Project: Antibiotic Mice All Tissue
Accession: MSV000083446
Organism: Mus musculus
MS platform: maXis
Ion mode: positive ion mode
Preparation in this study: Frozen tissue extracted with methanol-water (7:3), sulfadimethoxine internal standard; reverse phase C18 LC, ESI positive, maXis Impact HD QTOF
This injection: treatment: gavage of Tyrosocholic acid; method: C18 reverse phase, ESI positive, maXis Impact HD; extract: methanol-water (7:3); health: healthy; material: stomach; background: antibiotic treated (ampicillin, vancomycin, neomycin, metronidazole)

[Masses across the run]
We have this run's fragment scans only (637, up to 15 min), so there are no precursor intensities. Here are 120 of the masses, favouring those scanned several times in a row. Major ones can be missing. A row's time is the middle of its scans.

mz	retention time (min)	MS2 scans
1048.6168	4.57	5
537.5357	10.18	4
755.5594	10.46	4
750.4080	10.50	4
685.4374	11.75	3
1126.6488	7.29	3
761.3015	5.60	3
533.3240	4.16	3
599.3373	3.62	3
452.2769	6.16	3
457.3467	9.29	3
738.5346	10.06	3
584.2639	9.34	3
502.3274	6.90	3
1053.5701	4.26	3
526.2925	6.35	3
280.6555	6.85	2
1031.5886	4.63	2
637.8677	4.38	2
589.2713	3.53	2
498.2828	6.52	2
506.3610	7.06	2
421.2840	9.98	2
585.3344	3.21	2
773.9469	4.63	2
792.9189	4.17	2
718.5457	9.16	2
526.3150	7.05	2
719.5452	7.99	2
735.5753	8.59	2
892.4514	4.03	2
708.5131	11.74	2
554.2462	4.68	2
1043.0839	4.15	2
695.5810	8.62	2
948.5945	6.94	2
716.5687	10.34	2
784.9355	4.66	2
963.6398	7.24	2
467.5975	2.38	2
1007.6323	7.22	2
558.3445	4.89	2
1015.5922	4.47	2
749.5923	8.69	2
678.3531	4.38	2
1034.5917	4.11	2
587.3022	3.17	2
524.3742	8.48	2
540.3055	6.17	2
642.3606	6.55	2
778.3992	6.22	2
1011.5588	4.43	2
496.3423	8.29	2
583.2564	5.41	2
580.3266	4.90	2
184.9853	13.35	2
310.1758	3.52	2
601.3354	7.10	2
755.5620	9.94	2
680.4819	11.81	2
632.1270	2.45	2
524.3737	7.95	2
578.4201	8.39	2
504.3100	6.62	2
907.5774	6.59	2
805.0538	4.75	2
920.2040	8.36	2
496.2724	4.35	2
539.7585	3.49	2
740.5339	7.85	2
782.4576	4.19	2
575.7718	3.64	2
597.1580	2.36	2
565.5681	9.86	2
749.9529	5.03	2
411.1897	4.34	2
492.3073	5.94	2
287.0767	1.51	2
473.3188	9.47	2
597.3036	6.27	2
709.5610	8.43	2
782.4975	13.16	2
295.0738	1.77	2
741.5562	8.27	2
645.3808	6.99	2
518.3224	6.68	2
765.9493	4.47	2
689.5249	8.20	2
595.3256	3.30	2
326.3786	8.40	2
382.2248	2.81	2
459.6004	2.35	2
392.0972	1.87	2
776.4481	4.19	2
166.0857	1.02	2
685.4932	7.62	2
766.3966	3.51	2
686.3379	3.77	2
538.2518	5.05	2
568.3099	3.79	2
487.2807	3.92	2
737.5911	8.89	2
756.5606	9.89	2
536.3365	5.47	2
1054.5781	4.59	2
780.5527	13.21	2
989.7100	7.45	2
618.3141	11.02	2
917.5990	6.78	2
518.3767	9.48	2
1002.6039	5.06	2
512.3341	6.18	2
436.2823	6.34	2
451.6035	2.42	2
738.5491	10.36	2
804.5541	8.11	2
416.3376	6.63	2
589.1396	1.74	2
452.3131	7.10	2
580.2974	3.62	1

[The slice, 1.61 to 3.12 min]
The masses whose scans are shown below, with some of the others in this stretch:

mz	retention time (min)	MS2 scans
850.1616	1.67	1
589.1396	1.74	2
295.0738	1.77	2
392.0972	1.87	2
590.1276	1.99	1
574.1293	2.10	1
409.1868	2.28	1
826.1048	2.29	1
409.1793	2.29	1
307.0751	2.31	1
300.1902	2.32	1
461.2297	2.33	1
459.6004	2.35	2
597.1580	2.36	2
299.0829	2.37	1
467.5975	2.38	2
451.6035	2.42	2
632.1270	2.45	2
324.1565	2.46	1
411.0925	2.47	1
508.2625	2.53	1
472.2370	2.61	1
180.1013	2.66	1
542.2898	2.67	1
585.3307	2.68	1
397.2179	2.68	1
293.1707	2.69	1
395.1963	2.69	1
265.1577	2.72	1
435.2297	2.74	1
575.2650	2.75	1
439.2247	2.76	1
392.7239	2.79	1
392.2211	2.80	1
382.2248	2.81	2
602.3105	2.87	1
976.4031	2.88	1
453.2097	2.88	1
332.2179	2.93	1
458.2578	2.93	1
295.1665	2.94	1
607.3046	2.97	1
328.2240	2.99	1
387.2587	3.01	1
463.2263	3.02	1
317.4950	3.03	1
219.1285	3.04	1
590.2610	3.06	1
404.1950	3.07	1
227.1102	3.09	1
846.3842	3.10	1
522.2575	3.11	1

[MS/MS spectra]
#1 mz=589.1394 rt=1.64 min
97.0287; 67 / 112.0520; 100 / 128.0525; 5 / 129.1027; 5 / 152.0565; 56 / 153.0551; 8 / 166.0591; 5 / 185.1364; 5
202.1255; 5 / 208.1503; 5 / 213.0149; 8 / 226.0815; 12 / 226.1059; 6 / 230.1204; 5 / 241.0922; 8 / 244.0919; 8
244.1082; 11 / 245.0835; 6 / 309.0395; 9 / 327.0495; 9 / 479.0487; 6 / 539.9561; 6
Tentatively Nc1ccn(C2OC(COP(=O)(O)OC3C(CO)OC(n4cnc5c(=O)[nH]c(N)nc54)C3O)C(O)C2O)c(=O)n1 or a related isomer (C19H25N8O12P, [M+H]+). Class: Pyrimidine nucleotides.
Chance of each structure for C19H25N8O12P [M+H]+: Nc1ccn(C2OC(COP(=O)(O)OC3C(CO)OC(n4cnc5c(=O)[nH]c(N)nc54)C3O)C(O)C2O)c(=O)n1: 16%; Nc1ccn(C2OC(CO)C(OP(=O)(O)OCC3OC(n4cnc5c(=O)[nH]c(N)nc54)C(O)C3O)C2O)c(=O)n1: 6%; N=c1ccn(C2OC(CO)C(O)C2OP(=O)(O)OCC2OC(n3cnc4c(O)nc(=N)[nH]c43)C(O)C2O)c(O)n1: 3%; something else: 75%
Peak formulas, by exact mass: 97.0287 C5H5O2+; 129.1027 C6H13N2O+; 152.0565 C5H6N5O+; 153.0551 C8H9O3+

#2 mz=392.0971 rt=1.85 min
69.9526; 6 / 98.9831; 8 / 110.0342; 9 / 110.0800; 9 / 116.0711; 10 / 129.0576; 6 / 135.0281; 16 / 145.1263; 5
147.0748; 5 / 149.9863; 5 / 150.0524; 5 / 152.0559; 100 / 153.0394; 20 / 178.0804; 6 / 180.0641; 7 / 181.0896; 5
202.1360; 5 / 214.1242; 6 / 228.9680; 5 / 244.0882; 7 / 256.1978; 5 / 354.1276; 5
Likely formula C12H18N5O8P ([M+H]+, ion C12H19N5O8P+).
Chance of each structure for C12H18N5O8P [M+H]+: CCOP(=O)(O)OCC1OC(n2cnc3c(=O)[nH]c(N)nc32)C(O)C1O (in silico): 5%; CCOP(=O)(O)OC1C(CO)OC(n2cnc3c(=O)[nH]c(N)nc32)C1O: 4%; CCC1(n2cnc3c(=O)[nH]c(N)nc32)OC(CO)C(OP(=O)(O)O)C1O: 3%; something else: 88%
Peak formulas, by exact mass: 98.9831 H4O4P+; 110.0342 C4H4N3O+; 116.0711 C5H10NO2+; 135.0281 C4H7O5+

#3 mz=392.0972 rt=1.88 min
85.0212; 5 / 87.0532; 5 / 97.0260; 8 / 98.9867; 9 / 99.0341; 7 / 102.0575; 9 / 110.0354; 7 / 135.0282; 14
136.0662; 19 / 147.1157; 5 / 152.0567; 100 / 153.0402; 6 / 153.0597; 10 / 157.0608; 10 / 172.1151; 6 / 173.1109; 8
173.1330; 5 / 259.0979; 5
Likely formula C12H18N5O8P ([M+H]+, ion C12H19N5O8P+).
Chance of each structure for C12H18N5O8P [M+H]+: CCOP(=O)(O)OCC1OC(n2cnc3c(=O)[nH]c(N)nc32)C(O)C1O (in silico): 5%; CCOP(=O)(O)OC1C(CO)OC(n2cnc3c(=O)[nH]c(N)nc32)C1O: 4%; CCC1(n2cnc3c(=O)[nH]c(N)nc32)OC(CO)C(OP(=O)(O)O)C1O: 3%; something else: 88%
Peak formulas, by exact mass: 135.0282 C4H7O5+; 152.0567 C5H6N5O+; 153.0402 C5H5N4O2+; 157.0608 C6H9N2O3+

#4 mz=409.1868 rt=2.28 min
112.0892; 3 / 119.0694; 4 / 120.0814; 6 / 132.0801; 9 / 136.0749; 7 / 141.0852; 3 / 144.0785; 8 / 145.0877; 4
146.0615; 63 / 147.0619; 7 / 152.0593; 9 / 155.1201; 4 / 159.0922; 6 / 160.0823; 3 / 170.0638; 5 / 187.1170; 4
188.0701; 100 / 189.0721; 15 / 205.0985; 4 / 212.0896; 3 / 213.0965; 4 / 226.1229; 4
Likely formula C11H12N2O2 ([2M+H]+, ion C22H25N4O4+). Another ion of the same compound would help confirm this.
Peak formulas, by exact mass: 120.0814 C8H10N+; 132.0801 C9H10N+; 136.0749 C8H10NO+; 159.0922 C10H11N2+; 188.0701 C11H10NO2+; 226.1229 C15H16NO+ loss of C7H9N3O3

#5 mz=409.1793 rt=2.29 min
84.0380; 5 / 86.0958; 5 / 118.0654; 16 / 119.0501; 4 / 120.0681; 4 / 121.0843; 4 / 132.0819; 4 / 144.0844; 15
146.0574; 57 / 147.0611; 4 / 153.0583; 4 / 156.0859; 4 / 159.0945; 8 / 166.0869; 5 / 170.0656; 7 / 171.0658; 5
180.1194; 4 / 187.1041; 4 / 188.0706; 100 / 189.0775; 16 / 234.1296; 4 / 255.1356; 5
Small ions: 118.0654 C8H8N+, 86.0958 C5H12N+.

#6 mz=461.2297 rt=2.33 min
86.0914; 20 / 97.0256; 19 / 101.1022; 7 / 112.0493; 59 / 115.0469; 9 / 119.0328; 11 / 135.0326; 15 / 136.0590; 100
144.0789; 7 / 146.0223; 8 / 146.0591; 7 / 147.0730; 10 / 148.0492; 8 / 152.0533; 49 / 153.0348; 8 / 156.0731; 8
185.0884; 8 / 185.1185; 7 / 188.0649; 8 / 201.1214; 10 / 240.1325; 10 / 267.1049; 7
Small ions: 112.0493 C4H6N3O+.

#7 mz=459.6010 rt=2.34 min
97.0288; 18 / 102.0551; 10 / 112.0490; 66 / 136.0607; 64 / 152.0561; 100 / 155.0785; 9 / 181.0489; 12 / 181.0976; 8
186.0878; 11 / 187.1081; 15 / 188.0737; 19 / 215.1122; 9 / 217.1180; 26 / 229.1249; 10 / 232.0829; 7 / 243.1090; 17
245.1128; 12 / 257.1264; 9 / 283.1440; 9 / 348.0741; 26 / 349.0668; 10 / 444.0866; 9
Small ions: 102.0551 C4H8NO2+, 97.0288 C5H5O2+.

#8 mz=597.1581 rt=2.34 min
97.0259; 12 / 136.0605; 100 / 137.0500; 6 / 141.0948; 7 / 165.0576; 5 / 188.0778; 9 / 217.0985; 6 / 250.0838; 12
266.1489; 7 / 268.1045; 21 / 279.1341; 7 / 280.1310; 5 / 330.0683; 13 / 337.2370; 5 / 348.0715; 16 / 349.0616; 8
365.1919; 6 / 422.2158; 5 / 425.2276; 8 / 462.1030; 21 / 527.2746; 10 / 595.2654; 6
Tentatively Nc1ncnc2c1ncn2C1OC(COP(=O)(O)OC2C(CO)OC(n3cnc4c(N)ncnc43)C2O)C(O)C1O or a related isomer (C20H25N10O10P, [M+H]+). Class: Purine nucleotides.
Chance of each structure for C20H25N10O10P [M+H]+: Nc1ncnc2c1ncn2C1OC(COP(=O)(O)OC2C(CO)OC(n3cnc4c(N)ncnc43)C2O)C(O)C1O: 23%; Nc1ncnc2c1ncn2C1OC(COP(=O)(O)OC2C(O)C(CO)OC2n2cnc3c(N)ncnc32)C(O)C1O: 18%; Nc1ncnc2c1ncn2C1OC(CO)C(OP(=O)(O)OC2C(CO)OC(n3cnc4c(N)ncnc43)C2O)C1O: 7%; Nc1ncnc2c1ncn2C1OC(COP(=O)(O)OCC2OC(n3cnc4c(N)ncnc43)C(O)C2O)C(O)C1O: 7%; something else: 45%
Peak formulas, by exact mass: 188.0778 C5H10N5O3+; 217.0985 C10H18O3P+

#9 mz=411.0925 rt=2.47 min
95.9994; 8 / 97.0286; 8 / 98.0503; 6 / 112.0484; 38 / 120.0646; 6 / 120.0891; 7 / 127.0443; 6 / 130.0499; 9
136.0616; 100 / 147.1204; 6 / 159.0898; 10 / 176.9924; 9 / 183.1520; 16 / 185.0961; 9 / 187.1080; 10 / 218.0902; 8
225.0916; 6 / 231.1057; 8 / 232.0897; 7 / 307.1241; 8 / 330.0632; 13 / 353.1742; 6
Small ions: 130.0499 C5H8NO3+, 120.0646 C4H10NO3+, 97.0286 C5H5O2+.

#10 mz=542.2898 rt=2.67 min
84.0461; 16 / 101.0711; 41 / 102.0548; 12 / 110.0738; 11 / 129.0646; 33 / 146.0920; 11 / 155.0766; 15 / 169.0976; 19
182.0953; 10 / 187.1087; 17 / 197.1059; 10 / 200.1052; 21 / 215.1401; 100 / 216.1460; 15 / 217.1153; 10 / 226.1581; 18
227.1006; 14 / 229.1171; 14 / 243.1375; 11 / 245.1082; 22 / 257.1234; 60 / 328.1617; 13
Small ions: 102.0548 C4H8NO2+, 101.0711 C4H9N2O+.

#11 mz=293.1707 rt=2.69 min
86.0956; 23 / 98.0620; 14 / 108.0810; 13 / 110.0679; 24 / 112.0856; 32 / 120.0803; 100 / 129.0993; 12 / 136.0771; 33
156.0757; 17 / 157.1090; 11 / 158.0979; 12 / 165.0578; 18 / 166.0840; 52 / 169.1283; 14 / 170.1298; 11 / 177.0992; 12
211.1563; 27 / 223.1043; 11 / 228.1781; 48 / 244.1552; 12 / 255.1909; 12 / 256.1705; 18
Small ions: 156.0757 C6H10N3O2+, 86.0956 C5H12N+.

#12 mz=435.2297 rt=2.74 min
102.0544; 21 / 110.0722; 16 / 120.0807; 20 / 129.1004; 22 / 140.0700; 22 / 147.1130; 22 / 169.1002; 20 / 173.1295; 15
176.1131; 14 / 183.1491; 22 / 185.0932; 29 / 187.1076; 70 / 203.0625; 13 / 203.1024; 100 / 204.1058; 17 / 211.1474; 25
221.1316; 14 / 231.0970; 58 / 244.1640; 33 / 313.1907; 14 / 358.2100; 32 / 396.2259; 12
Small ions: 169.1002 C13H13+, 120.0807 C8H10N+, 102.0544 C4H8NO2+.

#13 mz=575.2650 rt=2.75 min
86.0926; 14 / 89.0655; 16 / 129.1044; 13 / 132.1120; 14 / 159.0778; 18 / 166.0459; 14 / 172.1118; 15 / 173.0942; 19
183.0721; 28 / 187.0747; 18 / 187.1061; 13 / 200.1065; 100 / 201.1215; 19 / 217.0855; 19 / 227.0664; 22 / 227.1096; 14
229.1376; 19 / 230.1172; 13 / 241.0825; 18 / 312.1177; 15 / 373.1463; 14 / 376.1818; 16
Small ions: 172.1118 C12H14N+, 132.1120 C5H14N3O+.

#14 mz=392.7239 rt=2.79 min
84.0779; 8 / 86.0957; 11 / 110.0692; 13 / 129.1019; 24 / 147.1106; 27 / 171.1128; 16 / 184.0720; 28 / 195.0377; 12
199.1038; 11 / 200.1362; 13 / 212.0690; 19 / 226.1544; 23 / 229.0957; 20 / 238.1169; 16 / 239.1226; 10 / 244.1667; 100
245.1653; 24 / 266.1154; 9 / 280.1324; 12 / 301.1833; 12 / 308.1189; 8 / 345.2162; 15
Small ions: 86.0957 C5H12N+.

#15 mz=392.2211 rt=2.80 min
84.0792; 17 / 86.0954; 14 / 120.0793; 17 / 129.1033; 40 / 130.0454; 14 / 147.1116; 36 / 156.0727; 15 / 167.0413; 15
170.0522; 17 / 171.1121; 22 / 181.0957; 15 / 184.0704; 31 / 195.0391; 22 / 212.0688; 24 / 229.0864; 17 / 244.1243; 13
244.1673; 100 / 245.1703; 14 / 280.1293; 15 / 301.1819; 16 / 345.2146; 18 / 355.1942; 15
Small ions: 147.1116 C6H15N2O2+, 86.0954 C5H12N+.

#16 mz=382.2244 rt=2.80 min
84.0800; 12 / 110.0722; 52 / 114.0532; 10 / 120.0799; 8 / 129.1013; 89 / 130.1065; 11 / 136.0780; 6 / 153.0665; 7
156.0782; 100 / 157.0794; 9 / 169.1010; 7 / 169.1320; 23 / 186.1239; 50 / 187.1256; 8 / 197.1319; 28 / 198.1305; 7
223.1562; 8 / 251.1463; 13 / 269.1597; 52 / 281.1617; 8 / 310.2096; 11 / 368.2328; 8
Small ions: 169.1010 C13H13+, 120.0799 C8H10N+, 84.0800 C5H10N+.

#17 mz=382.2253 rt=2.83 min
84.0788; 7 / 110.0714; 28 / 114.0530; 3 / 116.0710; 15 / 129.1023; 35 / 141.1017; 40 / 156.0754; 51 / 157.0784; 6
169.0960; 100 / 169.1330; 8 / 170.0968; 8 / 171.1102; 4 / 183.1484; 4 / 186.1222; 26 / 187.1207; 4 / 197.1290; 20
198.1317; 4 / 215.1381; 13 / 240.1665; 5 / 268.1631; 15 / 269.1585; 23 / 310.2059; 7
Small ions: 129.1023 C6H13N2O+, 116.0710 C5H10NO2+.

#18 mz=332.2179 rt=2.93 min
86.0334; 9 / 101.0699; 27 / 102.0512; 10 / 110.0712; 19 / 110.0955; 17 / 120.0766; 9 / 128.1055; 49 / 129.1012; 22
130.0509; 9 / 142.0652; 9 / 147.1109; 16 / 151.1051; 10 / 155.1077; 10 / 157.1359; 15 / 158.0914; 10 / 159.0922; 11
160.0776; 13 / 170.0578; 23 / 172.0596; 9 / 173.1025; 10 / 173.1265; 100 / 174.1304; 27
Small ions: 158.0914 C6H12N3O2+, 110.0955 C7H12N+, 101.0699 C4H9N2O+.

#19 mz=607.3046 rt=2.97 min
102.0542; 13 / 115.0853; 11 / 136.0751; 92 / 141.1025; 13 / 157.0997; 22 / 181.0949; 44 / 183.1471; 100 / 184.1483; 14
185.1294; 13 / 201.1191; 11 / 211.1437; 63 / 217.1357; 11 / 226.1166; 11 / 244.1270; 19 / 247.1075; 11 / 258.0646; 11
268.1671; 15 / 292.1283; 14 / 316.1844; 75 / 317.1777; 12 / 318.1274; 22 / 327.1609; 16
Best ion formula, uncertain: C28H43N6O9+. A better scan would help confirm this.
Peak formulas, by exact mass: 102.0542 C4H8NO2+; 136.0751 C8H10NO+; 141.1025 C7H13N2O+; 211.1437 C11H19N2O2+; 244.1270 C8H16N6O3+•; 247.1075 C13H15N2O3+; 292.1283 C14H18N3O4+; 317.1777 C8H25N6O7+

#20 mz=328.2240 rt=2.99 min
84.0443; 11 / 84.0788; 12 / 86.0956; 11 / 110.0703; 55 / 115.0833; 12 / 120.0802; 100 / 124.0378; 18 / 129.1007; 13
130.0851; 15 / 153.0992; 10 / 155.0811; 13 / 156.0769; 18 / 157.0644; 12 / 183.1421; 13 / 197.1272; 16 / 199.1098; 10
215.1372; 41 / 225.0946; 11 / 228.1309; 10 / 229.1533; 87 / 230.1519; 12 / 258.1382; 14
Likely formula C16H29N3O4 ([M+H]+, ion C16H30N3O4+). A better scan would help confirm this.
Chance of each structure for C16H29N3O4 [M+H]+: Ile-Pro-Val, CCC(C)C(N)C(=O)N1CCCC1C(=O)NC(C(=O)O)C(C)C: 15%; Ile-Val-Pro, CCC(C)C(N)C(=O)NC(C(=O)N1CCCC1C(=O)O)C(C)C: 7%; Leu-Pro-Val, CC(C)CC(N)C(=O)N1CCCC1C(=O)NC(C(=O)O)C(C)C: 3%; something else: 75%
Peak formulas, by exact mass: 84.0443 C4H6NO+; 86.0956 C5H12N+; 110.0703 C5H8N3+; 120.0802 C8H10N+; 130.0851 C6H12NO2+ loss of C10H18N2O2; 155.0811 C7H11N2O2+ loss of C9H19NO2; 156.0769 C6H10N3O2+ loss of C10H20O2; 157.0644 C11H9O+; 197.1272 C10H17N2O2+ loss of C6H13NO2; 229.1533 C11H21N2O3+ loss of C5H9NO

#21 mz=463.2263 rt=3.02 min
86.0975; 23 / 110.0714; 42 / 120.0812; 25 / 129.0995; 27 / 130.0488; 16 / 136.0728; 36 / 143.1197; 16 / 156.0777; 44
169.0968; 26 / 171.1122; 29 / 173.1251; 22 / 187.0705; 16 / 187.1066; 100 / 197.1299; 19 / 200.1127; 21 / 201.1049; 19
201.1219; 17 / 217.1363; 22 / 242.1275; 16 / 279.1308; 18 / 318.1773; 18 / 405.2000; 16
Small ions: 130.0488 C5H8NO3+, 120.0812 C8H10N+.

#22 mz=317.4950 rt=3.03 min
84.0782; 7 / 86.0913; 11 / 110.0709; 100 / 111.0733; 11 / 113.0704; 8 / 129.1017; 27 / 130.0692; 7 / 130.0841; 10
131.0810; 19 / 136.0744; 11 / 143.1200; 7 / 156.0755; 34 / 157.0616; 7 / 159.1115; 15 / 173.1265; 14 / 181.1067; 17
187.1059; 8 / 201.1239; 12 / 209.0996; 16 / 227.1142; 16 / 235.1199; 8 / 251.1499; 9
Small ions: 113.0704 C5H9N2O+.

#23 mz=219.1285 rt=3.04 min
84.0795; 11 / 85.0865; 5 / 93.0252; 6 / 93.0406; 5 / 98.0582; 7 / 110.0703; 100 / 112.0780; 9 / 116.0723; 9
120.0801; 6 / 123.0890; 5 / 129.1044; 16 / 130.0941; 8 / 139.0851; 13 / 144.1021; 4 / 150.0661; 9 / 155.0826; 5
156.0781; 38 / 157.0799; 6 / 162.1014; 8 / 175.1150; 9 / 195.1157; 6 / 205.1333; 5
The ion at 110.0703 would be the monomer if this is a proton-bound dimer.

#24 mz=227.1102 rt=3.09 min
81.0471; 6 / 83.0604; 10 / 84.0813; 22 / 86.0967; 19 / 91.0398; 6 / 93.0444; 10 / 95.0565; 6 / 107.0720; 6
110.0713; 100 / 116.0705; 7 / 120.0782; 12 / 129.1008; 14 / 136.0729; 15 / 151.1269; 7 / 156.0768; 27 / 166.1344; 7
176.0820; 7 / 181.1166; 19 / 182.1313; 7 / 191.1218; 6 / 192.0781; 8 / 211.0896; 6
Small ions: 116.0705 C5H10NO2+, 83.0604 C4H7N2+.

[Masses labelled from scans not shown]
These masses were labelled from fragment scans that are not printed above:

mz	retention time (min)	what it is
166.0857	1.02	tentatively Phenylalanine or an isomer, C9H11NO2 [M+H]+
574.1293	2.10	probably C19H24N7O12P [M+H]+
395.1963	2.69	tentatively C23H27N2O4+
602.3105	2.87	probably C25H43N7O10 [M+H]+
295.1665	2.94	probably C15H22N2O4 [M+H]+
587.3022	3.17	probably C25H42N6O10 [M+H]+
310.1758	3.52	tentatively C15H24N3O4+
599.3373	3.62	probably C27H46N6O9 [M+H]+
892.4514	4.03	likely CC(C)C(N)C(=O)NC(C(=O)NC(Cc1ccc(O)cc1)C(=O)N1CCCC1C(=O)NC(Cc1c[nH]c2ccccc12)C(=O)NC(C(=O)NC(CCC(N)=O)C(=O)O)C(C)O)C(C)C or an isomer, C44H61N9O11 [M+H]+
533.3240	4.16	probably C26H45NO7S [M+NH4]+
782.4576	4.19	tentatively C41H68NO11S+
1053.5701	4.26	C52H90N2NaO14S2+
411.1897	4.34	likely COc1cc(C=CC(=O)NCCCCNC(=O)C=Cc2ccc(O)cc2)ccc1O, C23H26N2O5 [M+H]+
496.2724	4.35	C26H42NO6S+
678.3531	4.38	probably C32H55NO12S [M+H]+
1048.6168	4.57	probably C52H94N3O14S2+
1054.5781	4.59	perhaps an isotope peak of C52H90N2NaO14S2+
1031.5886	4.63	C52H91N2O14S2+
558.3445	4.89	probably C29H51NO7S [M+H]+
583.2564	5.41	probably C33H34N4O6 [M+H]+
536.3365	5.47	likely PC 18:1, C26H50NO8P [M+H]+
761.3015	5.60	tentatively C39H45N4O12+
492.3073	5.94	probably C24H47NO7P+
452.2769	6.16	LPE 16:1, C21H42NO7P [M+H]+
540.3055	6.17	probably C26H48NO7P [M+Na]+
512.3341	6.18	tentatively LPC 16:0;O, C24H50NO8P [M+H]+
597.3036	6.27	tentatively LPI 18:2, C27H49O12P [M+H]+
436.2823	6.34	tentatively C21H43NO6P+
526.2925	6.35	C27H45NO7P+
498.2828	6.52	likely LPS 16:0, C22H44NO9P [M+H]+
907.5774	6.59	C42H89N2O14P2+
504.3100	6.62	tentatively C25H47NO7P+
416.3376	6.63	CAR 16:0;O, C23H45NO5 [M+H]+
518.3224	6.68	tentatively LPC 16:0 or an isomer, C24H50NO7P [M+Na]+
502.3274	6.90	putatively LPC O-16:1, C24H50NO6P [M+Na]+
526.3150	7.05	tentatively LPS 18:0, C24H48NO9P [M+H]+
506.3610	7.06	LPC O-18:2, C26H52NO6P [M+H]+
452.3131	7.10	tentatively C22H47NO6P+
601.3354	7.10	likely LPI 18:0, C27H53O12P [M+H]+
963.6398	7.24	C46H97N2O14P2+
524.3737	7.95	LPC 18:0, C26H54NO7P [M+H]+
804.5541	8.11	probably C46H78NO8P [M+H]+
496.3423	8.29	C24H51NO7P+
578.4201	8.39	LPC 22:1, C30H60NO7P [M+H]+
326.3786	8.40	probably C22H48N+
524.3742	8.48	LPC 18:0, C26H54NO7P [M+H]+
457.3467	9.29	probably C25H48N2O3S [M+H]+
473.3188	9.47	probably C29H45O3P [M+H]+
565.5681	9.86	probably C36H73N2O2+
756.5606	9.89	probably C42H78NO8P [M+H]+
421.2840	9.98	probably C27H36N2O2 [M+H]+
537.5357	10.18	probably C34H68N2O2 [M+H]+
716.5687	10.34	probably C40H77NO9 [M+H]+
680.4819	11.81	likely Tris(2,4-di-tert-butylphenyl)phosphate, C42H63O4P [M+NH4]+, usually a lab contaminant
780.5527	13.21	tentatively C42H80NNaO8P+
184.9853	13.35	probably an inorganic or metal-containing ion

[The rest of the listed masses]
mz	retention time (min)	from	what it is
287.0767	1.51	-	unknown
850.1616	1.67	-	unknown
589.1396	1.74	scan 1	tentatively Nc1ccn(C2OC(COP(=O)(O)OC3C(CO)OC(n4cnc5c(=O)[nH]c(N)nc54)C3O)C(O)C2O)c(=O)n1 or an isomer, C19H25N8O12P [M+H]+
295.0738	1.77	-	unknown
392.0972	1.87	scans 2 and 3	probably C12H18N5O8P [M+H]+
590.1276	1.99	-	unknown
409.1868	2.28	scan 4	probably C11H12N2O2 [2M+H]+
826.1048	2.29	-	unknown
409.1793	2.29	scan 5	unknown
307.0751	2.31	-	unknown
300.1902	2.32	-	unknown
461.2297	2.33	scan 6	unknown
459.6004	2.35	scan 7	unknown
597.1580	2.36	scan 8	tentatively Nc1ncnc2c1ncn2C1OC(COP(=O)(O)OC2C(CO)OC(n3cnc4c(N)ncnc43)C2O)C(O)C1O or an isomer, C20H25N10O10P [M+H]+
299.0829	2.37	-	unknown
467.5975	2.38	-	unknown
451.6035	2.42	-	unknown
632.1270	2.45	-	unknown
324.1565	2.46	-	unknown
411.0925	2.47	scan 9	unknown
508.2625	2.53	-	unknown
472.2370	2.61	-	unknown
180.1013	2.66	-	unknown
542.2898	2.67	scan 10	unknown
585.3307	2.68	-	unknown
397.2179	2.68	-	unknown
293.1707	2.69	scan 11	unknown
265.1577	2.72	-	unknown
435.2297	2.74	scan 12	unknown
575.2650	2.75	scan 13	unknown
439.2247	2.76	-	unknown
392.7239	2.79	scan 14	unknown
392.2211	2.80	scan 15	unknown
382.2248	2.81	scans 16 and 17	unknown
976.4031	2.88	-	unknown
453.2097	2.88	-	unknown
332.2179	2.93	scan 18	unknown
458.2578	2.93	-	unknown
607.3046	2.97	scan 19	tentatively C28H43N6O9+
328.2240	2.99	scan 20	probably C16H29N3O4 [M+H]+
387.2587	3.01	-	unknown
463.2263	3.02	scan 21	unknown
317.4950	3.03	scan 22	unknown
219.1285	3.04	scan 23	unknown
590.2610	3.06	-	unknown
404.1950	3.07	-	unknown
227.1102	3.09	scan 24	unknown
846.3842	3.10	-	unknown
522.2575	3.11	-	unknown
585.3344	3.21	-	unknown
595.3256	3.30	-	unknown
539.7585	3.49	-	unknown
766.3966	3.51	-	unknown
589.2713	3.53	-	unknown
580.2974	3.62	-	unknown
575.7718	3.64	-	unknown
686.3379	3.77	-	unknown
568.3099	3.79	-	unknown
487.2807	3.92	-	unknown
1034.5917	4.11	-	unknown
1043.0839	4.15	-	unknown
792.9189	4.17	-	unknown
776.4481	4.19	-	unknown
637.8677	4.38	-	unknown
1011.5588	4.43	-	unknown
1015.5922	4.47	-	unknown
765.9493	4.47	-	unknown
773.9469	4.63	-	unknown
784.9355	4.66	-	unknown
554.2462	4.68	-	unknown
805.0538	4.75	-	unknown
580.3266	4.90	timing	probably [M+Na]+ of the molecule that gives 558.3445 (C29H51NO7S)
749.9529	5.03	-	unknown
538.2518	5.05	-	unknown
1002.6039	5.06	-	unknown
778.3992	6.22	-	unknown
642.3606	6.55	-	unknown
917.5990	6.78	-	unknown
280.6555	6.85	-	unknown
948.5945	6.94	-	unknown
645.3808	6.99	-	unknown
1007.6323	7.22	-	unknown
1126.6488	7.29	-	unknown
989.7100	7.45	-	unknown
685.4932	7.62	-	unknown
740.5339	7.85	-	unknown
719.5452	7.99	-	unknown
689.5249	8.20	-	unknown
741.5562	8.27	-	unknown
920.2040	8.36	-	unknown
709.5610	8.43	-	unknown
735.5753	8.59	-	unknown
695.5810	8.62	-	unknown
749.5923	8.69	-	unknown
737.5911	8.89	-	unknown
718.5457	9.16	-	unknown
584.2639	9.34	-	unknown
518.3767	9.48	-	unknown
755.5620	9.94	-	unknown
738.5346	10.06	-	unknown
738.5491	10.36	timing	probably [M+Na]+ of the molecule that gives 716.5687 (C40H77NO9)
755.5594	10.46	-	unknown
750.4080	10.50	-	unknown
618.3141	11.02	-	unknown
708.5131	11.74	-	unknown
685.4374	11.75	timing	probably [M+Na]+ of the molecule that gives 680.4819 (likely Tris(2,4-di-tert-butylphenyl)phosphate), usually a lab contaminant
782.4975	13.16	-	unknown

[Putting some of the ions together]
- At 4.89 min, 2 masses probably come from one molecule, C29H51NO7S: 558.3445 [M+H]+ and 580.3266 [M+Na]+.
- At 10.34 min, 2 masses probably come from one molecule, C40H77NO9: 716.5687 [M+H]+ and 738.5491 [M+Na]+.
- At 11.81 min, 2 masses probably come from one molecule, likely Tris(2,4-di-tert-butylphenyl)phosphate (C42H63O4P), usually a lab contaminant: 680.4819 [M+NH4]+ and 685.4374 [M+Na]+.